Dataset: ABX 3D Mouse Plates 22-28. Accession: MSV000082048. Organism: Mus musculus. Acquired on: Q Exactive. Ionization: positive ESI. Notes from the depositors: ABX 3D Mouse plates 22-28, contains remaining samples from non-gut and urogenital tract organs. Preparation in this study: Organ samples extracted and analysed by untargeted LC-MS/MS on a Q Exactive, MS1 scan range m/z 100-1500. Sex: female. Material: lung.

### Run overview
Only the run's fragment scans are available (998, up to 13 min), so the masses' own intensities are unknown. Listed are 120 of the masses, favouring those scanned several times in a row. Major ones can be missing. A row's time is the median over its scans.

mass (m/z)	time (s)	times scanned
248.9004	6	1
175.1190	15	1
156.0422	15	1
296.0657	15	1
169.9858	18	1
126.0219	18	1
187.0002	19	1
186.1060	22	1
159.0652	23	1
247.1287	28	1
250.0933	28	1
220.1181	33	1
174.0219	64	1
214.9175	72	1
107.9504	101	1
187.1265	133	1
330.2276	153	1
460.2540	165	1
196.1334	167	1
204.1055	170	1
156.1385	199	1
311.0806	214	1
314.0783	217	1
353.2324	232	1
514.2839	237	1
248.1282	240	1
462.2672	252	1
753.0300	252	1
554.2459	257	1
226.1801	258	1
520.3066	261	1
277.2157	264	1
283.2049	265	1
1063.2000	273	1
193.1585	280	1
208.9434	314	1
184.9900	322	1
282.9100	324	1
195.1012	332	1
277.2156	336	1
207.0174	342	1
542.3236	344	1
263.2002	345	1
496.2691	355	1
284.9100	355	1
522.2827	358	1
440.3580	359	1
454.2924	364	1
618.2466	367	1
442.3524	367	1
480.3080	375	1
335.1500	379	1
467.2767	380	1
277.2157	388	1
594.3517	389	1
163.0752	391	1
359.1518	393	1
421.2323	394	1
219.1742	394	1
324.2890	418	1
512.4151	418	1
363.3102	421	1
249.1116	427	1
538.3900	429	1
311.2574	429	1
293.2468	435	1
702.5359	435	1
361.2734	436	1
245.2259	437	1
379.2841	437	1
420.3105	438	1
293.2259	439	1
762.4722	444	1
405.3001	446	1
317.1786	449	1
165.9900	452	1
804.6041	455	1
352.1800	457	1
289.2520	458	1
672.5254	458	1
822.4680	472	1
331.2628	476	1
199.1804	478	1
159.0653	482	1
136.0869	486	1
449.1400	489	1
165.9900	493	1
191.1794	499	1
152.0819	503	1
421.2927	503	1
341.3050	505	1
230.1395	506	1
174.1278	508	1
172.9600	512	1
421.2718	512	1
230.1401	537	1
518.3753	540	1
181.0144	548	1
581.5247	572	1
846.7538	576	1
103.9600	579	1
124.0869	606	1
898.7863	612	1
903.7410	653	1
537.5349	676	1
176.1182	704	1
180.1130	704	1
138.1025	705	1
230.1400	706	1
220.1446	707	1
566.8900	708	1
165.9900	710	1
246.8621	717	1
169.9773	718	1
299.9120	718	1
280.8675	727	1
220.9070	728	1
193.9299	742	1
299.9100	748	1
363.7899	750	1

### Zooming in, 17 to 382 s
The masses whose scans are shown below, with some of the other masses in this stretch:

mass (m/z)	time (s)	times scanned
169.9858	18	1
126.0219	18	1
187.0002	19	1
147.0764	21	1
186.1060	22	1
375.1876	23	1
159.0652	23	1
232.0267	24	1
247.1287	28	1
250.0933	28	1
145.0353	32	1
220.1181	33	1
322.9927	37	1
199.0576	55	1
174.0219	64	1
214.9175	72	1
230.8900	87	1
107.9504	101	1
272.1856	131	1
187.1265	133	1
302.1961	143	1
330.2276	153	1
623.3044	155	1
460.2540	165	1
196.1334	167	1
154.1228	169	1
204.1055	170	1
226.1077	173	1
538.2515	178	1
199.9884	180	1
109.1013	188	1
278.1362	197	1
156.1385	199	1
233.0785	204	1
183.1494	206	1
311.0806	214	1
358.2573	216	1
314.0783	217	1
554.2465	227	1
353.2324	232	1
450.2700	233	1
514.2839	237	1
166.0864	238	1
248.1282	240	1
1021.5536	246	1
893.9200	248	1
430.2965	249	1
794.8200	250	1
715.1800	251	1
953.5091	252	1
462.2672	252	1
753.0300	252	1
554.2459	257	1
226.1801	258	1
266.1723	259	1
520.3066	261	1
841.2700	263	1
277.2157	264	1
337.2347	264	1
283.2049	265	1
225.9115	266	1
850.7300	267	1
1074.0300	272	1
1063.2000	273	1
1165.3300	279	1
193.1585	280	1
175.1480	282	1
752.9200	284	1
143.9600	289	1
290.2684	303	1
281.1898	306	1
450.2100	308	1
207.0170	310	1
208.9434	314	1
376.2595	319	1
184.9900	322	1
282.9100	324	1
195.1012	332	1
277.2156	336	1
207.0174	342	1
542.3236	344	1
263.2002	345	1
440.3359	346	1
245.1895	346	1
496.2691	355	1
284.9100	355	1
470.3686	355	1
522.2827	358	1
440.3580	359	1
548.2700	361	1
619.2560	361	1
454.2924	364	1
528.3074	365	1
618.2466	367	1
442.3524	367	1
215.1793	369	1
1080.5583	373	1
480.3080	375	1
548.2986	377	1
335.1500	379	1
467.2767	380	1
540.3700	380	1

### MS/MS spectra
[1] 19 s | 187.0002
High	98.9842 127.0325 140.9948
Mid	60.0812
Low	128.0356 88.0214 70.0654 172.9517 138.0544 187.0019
Likely formula C3H7O7P ([M+H]+, ion C3H8O7P+).
Peaks:
98.9842 H4O4P+ loss of C3H4O3
140.9948 C2H6O5P+ loss of CH2O2
187.0019 C3H8O7P+ (precursor)
Candidates for C3H7O7P [M+H]+, with the chance of each:
3-phosphoglyceric acid, O=C(O)C(O)COP(=O)(O)O: 43%
2-phosphoglyceric acid, O=C(O)C(CO)OP(=O)(O)O: 19%
2-hydroxy-2-phosphonooxypropanoic acid, CC(O)(OP(=O)(O)O)C(=O)O: 3%
not listed: 35%

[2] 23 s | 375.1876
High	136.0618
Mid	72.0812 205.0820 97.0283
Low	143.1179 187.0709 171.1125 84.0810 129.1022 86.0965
Best ion formula, uncertain: C15H27N4O7+. This ion alone may not settle the call.

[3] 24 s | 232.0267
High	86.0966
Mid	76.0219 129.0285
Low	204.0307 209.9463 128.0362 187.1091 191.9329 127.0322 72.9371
Likely inorganic or metal-containing ion. A better scan would help confirm this.

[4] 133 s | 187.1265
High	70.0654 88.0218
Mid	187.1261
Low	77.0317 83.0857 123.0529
Likely formula C9H18N2S ([M+H]+, ion C9H19N2S+).
Peaks:
70.0654 C4H8N+
83.0857 C6H11+
88.0218 C3H6NS+ loss of C6H13N
187.1261 C9H19N2S+ (precursor)

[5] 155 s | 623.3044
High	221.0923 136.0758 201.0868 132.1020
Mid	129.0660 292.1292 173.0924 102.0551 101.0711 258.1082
Likely formula C28H42N6O10 ([M+H]+, ion C28H43N6O10+).
Peaks:
101.0711 C4H9N2O+
102.0551 C4H8NO2+
129.0660 C5H9N2O2+
132.1020 C6H14NO2+
136.0758 C8H10NO+
173.0924 C7H13N2O3+
201.0868 C8H13N2O4+
221.0923 C11H13N2O3+
258.1082 C10H16N3O5+
292.1292 C14H18N3O4+

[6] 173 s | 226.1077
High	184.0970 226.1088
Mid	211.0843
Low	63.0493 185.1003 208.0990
Likely formula C11H15NO4 ([M+H]+, ion C11H16NO4+).
Peaks:
184.0970 C9H14NO3+ loss of C2H2O
211.0843 C10H13NO4+•
226.1088 C11H16NO4+ (precursor)
Candidates for C11H15NO4 [M+H]+, with the chance of each:
N-(3,4,5-trimethoxyphenyl)acetamide, COc1cc(NC(C)=O)cc(OC)c1OC: 18%
1-(2-amino-3,4,5-trimethoxyphenyl)ethanone, COc1cc(C(C)=O)c(N)c(OC)c1OC: 16%
not listed: 66%

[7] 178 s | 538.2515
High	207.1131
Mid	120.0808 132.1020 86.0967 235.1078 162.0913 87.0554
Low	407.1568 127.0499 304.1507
Likely formula C24H35N5O9 ([M+H]+, ion C24H36N5O9+).
Peaks:
86.0967 C5H12N+
87.0554 C3H7N2O+
120.0808 C8H10N+
127.0499 C5H7N2O2+
132.1020 C6H14NO2+
162.0913 C10H12NO+
207.1131 C11H15N2O2+
235.1078 C12H15N2O3+
304.1507 C12H22N3O6+
407.1568 C18H23N4O7+

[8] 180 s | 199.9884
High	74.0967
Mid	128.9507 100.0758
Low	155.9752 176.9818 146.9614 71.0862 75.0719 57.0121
Likely inorganic or metal-containing ion. A better scan would help confirm this.

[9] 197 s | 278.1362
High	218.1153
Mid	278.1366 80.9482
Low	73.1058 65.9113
Best ion formula, uncertain: C13H21NNaO4+.
Peaks:
218.1153 C11H17NNaO2+ loss of C2H4O2
278.1366 C13H21NNaO4+ (precursor)

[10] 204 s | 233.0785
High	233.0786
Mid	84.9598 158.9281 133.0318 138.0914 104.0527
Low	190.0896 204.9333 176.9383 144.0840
Likely inorganic or metal-containing ion. A better scan would help confirm this.

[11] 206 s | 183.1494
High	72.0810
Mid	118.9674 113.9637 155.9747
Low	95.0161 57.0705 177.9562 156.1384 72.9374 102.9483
Best ion formula, uncertain: C10H19N2O+. This ion alone may not settle the call.
Peaks:
57.0705 C4H9+
72.0810 C4H10N+

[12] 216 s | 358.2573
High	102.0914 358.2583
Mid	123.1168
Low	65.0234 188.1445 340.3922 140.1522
By mass alone: 123.1168 C9H15+, 102.0914 C5H12NO+. Formula candidates: C19H36NO5+ 0.10.

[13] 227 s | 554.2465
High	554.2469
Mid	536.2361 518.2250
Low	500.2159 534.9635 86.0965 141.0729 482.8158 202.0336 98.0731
Neutral losses: H2O to 536.2361, 2 H2O to 518.2250, 3 H2O to 500.2159. By mass alone: 86.0965 C5H12N+.

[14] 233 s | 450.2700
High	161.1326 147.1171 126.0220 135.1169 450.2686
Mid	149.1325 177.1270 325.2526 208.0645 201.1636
Tentatively CC(CC(=O)NCCS(=O)(=O)O)C1CCC2C3C(O)CC4CC(O)CCC4(C)C3CCC12C or a related isomer (C25H43NO6S, [M+H-2H2O]+).
Peaks:
126.0220 C2H8NO3S+
135.1169 C10H15+
147.1171 C11H15+
149.1325 C11H17+
161.1326 C12H17+
177.1270 C12H17O+
201.1636 C15H21+
208.0645 C7H14NO4S+
325.2526 C23H33O+
450.2686 C25H40NO4S+ (precursor)

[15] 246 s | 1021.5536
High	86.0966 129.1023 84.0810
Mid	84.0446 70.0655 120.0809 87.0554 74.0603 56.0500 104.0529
By mass alone: 129.1023 C6H13N2O+, 120.0809 C8H10N+, 87.0554 C3H7N2O+, 86.0966 C5H12N+, 84.0810 C5H10N+, 84.0446 C4H6NO+, 74.0603 C3H8NO+, 70.0655 C4H8N+, 56.0500 C3H6N+. Possible markers: 120.0809 (phenylalanine immonium), 86.0966 (leucine or isoleucine immonium), 84.0810 (lysine or pipecolate immonium).

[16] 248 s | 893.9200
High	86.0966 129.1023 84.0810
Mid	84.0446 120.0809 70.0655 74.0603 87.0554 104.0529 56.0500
By mass alone: 129.1023 C6H13N2O+, 120.0809 C8H10N+, 87.0554 C3H7N2O+, 86.0966 C5H12N+, 84.0810 C5H10N+, 84.0446 C4H6NO+, 74.0603 C3H8NO+, 70.0655 C4H8N+, 56.0500 C3H6N+. Possible markers: 120.0809 (phenylalanine immonium), 86.0966 (leucine or isoleucine immonium), 84.0810 (lysine or pipecolate immonium).

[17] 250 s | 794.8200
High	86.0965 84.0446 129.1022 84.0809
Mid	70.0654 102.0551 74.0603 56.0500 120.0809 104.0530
By mass alone: 129.1022 C6H13N2O+, 120.0809 C8H10N+, 102.0551 C4H8NO2+, 86.0965 C5H12N+, 84.0809 C5H10N+, 84.0446 C4H6NO+, 74.0603 C3H8NO+, 70.0654 C4H8N+, 56.0500 C3H6N+. Possible markers: 120.0809 (phenylalanine immonium), 86.0965 (leucine or isoleucine immonium), 84.0809 (lysine or pipecolate immonium).

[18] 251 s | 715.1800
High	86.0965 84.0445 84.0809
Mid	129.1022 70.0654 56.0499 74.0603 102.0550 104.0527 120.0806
By mass alone: 129.1022 C6H13N2O+, 120.0806 C8H10N+, 102.0550 C4H8NO2+, 86.0965 C5H12N+, 84.0809 C5H10N+, 84.0445 C4H6NO+, 74.0603 C3H8NO+, 70.0654 C4H8N+, 56.0499 C3H6N+. Possible markers: 120.0806 (phenylalanine immonium), 86.0965 (leucine or isoleucine immonium), 84.0809 (lysine or pipecolate immonium).

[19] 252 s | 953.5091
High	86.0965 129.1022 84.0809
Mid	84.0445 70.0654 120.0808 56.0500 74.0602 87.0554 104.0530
By mass alone: 129.1022 C6H13N2O+, 120.0808 C8H10N+, 87.0554 C3H7N2O+, 86.0965 C5H12N+, 84.0809 C5H10N+, 84.0445 C4H6NO+, 74.0602 C3H8NO+, 70.0654 C4H8N+, 56.0500 C3H6N+. Possible markers: 120.0808 (phenylalanine immonium), 86.0965 (leucine or isoleucine immonium), 84.0809 (lysine or pipecolate immonium).

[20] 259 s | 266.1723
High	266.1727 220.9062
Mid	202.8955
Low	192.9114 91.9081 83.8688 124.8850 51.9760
Likely inorganic or metal-containing ion.

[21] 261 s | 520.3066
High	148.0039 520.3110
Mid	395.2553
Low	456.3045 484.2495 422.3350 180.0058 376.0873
Best ion formula, uncertain: C27H47NNaO5S+. A better scan would help confirm this.
Candidates for C27H47NO5S [M+Na]+, with the chance of each:
CC(CCCC(=O)NCCS(=O)(=O)O)C1CCC2C3CCC4CC(O)CCC4(C)C3CCC12C (in silico): 4%
CC1CCC2(C)C(C1)CC(O)C1C2CCC2(C)C(C(C)CCC(=O)NCCS(=O)(=O)O)CCC12: 4%
CC(CCC(=O)NCCS(=O)(=O)O)C1CCC2C3CC(C)C4CC(O)CCC4(C)C3CCC12C: 3%
CC(CC(C)C1CCC2C3CCC4CC(O)CCC4(C)C3CCC12C)C(=O)NCCS(=O)(=O)O: 3%
not listed: 86%

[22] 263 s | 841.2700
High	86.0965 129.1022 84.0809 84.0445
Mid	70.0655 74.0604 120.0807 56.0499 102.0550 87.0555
By mass alone: 129.1022 C6H13N2O+, 120.0807 C8H10N+, 102.0550 C4H8NO2+, 87.0555 C3H7N2O+, 86.0965 C5H12N+, 84.0809 C5H10N+, 84.0445 C4H6NO+, 74.0604 C3H8NO+, 70.0655 C4H8N+, 56.0499 C3H6N+. Possible markers: 120.0807 (phenylalanine immonium), 86.0965 (leucine or isoleucine immonium), 84.0809 (lysine or pipecolate immonium).

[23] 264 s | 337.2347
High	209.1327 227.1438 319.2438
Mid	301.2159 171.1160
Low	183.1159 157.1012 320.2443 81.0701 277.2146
By mass alone: 81.0701 C6H9+.

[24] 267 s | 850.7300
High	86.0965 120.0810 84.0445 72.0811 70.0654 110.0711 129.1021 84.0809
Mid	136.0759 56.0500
By mass alone: 136.0759 C8H10NO+, 120.0810 C8H10N+, 110.0711 C5H8N3+, 86.0965 C5H12N+, 84.0809 C5H10N+, 84.0445 C4H6NO+, 72.0811 C4H10N+, 70.0654 C4H8N+, 56.0500 C3H6N+. Possible markers: 120.0810 (phenylalanine immonium), 110.0711 (histidine immonium), 86.0965 (leucine or isoleucine immonium).

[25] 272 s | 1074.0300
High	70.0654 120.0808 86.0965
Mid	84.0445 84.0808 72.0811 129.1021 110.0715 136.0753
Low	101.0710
By mass alone: 120.0808 C8H10N+, 101.0710 C4H9N2O+, 86.0965 C5H12N+, 84.0808 C5H10N+, 84.0445 C4H6NO+, 72.0811 C4H10N+, 70.0654 C4H8N+. Possible markers: 120.0808 (phenylalanine immonium), 86.0965 (leucine or isoleucine immonium), 84.0808 (lysine or pipecolate immonium).

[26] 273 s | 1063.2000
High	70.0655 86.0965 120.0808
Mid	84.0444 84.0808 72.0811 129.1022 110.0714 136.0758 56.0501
By mass alone: 136.0758 C8H10NO+, 129.1022 C6H13N2O+, 120.0808 C8H10N+, 110.0714 C5H8N3+, 86.0965 C5H12N+, 84.0808 C5H10N+, 84.0444 C4H6NO+, 72.0811 C4H10N+, 70.0655 C4H8N+, 56.0501 C3H6N+. Possible markers: 120.0808 (phenylalanine immonium), 110.0714 (histidine immonium), 86.0965 (leucine or isoleucine immonium).

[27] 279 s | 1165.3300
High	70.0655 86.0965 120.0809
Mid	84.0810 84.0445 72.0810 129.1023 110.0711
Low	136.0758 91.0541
By mass alone: 136.0758 C8H10NO+, 129.1023 C6H13N2O+, 120.0809 C8H10N+, 110.0711 C5H8N3+, 91.0541 C7H7+, 86.0965 C5H12N+, 84.0810 C5H10N+, 84.0445 C4H6NO+, 72.0810 C4H10N+, 70.0655 C4H8N+. Possible markers: 120.0809 (phenylalanine immonium), 110.0711 (histidine immonium), 86.0965 (leucine or isoleucine immonium).

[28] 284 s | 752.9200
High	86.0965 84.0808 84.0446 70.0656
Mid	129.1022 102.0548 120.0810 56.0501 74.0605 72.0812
By mass alone: 129.1022 C6H13N2O+, 120.0810 C8H10N+, 102.0548 C4H8NO2+, 86.0965 C5H12N+, 84.0808 C5H10N+, 84.0446 C4H6NO+, 74.0605 C3H8NO+, 72.0812 C4H10N+, 70.0656 C4H8N+, 56.0501 C3H6N+. Possible markers: 120.0810 (phenylalanine immonium), 86.0965 (leucine or isoleucine immonium), 84.0808 (lysine or pipecolate immonium).

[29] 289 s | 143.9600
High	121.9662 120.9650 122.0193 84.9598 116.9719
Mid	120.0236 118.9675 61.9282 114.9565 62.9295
Likely inorganic or metal-containing ion.

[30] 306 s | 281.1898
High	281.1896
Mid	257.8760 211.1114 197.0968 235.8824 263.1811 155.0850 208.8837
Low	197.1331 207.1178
Best ion formula, uncertain: C20H25O+.

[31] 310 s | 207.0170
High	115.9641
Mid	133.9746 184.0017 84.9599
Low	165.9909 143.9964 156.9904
Likely inorganic or metal-containing ion.

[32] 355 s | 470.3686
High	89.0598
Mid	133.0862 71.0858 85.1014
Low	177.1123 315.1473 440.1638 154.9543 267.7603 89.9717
Tentatively CCCCCCCCCOCCOCCOCCOCCOCCOCCOCCO or a related isomer (C23H48O8, [M+NH4]+). Likely class: Organooxygen compounds.
Peaks:
71.0858 C5H11+
85.1014 C6H13+
89.0598 C4H9O2+
133.0862 C6H13O3+
177.1123 C8H17O4+
Candidates for C23H48O8 [M+NH4]+, with the chance of each:
CCCCCCCCCOCCOCCOCCOCCOCCOCCOCCO: 41%
CCC(C)CCCCCOCCOCCOCCOCCOCCOCCOCCO (in silico): 3%
CC(C)CCCCCCOCCOCCOCCOCCOCCOCCOCCO (in silico): 3%
not listed: 53%

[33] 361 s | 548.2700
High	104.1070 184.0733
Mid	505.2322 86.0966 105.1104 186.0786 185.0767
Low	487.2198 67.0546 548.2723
By mass alone: 104.1070 C5H14NO+, 86.0966 C5H12N+, 67.0546 C5H7+. Possible markers: 104.1070 (choline).

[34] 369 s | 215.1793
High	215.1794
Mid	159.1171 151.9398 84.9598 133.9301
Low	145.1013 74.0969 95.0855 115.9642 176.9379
Ion formula C16H23+; adduct and structure open. A better scan would help confirm this.

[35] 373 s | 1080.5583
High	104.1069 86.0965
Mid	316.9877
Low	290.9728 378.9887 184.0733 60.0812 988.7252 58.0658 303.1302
Best ion formula, uncertain: C51H86NO23+.
Peaks:
58.0658 C3H8N+
60.0812 C3H10N+
86.0965 C5H12N+
104.1069 C5H14NO+
316.9877 C6H7NO14+•

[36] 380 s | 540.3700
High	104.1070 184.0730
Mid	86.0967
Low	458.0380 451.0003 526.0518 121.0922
By mass alone: 104.1070 C5H14NO+, 86.0967 C5H12N+. Possible markers: 104.1070 (choline).

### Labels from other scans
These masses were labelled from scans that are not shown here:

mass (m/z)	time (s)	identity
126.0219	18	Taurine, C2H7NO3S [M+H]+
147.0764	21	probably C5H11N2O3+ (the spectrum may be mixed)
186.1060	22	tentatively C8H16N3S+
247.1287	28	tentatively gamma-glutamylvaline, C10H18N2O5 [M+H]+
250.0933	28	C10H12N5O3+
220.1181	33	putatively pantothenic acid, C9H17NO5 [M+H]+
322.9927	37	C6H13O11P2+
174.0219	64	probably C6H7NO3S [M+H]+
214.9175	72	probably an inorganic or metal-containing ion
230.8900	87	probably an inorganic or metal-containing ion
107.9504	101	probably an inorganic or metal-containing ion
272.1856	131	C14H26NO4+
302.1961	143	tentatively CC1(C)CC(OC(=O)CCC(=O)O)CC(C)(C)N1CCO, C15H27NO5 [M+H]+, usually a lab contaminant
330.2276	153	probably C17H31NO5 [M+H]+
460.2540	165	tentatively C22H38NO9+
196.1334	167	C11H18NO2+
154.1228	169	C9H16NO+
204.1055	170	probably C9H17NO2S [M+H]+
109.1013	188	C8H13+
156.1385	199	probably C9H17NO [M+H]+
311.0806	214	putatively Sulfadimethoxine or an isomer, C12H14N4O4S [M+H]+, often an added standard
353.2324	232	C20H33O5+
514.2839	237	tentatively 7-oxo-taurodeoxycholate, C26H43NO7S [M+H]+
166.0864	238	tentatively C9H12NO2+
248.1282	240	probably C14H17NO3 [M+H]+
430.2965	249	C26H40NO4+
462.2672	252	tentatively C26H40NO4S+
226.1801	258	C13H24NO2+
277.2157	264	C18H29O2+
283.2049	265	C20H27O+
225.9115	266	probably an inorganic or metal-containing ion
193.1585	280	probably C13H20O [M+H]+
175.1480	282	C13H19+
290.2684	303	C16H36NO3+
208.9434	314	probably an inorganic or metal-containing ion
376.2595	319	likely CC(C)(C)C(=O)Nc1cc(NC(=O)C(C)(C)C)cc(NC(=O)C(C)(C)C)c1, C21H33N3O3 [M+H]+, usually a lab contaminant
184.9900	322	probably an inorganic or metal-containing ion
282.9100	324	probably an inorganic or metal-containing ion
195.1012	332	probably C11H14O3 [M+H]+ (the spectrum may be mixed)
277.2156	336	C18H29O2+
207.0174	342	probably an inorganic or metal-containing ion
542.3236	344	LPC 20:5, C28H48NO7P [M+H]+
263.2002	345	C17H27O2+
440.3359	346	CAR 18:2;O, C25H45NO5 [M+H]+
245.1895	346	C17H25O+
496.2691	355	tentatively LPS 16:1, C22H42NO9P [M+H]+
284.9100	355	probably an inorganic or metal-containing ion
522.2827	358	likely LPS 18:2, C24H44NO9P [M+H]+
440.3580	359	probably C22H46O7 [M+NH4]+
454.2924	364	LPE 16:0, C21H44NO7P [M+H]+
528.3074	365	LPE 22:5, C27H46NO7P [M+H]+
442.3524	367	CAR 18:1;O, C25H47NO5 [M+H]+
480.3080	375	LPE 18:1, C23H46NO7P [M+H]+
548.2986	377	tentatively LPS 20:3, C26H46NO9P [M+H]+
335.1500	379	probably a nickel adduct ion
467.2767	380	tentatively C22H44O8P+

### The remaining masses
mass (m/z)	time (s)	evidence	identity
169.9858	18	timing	probably [M+2Na-H]+ of the molecule that gives 126.0219 (Taurine)
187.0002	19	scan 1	probably C3H7O7P [M+H]+
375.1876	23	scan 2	tentatively C15H27N4O7+
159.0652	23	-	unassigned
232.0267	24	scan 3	probably an inorganic or metal-containing ion
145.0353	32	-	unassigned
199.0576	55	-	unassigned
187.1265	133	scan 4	probably C9H18N2S [M+H]+
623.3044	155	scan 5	probably C28H42N6O10 [M+H]+
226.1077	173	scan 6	probably C11H15NO4 [M+H]+
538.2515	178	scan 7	probably C24H35N5O9 [M+H]+
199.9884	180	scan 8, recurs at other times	probably an inorganic or metal-containing ion (perhaps background, or a peak's tail)
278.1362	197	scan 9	tentatively C13H21NNaO4+
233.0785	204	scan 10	probably an inorganic or metal-containing ion
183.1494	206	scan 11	tentatively C10H19N2O+
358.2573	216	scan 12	unassigned
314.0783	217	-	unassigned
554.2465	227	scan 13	unassigned
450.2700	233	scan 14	tentatively CC(CC(=O)NCCS(=O)(=O)O)C1CCC2C3C(O)CC4CC(O)CCC4(C)C3CCC12C or an isomer, C25H43NO6S [M+H-2H2O]+
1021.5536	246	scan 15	unassigned
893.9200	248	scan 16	unassigned
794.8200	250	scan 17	unassigned
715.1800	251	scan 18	unassigned
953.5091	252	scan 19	unassigned
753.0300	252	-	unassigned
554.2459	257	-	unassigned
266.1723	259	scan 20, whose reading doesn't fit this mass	unassigned
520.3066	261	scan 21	tentatively C27H47NNaO5S+
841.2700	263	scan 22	unassigned
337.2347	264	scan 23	unassigned
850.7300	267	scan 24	unassigned
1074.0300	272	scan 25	unassigned
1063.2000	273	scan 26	unassigned
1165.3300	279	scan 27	unassigned
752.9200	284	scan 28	unassigned
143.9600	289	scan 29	probably an inorganic or metal-containing ion
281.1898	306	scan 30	tentatively C20H25O+
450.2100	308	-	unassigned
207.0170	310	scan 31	probably an inorganic or metal-containing ion
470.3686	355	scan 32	tentatively CCCCCCCCCOCCOCCOCCOCCOCCOCCOCCO or an isomer, C23H48O8 [M+NH4]+, usually a lab contaminant
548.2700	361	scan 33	unassigned
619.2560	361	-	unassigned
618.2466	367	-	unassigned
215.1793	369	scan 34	probably C16H23+
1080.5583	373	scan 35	tentatively C51H86NO23+
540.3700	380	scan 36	unassigned

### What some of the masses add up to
- At 18 s, 2 masses probably come from one molecule, Taurine (C2H7NO3S): 126.0219 [M+H]+ and 169.9858 [M+2Na-H]+.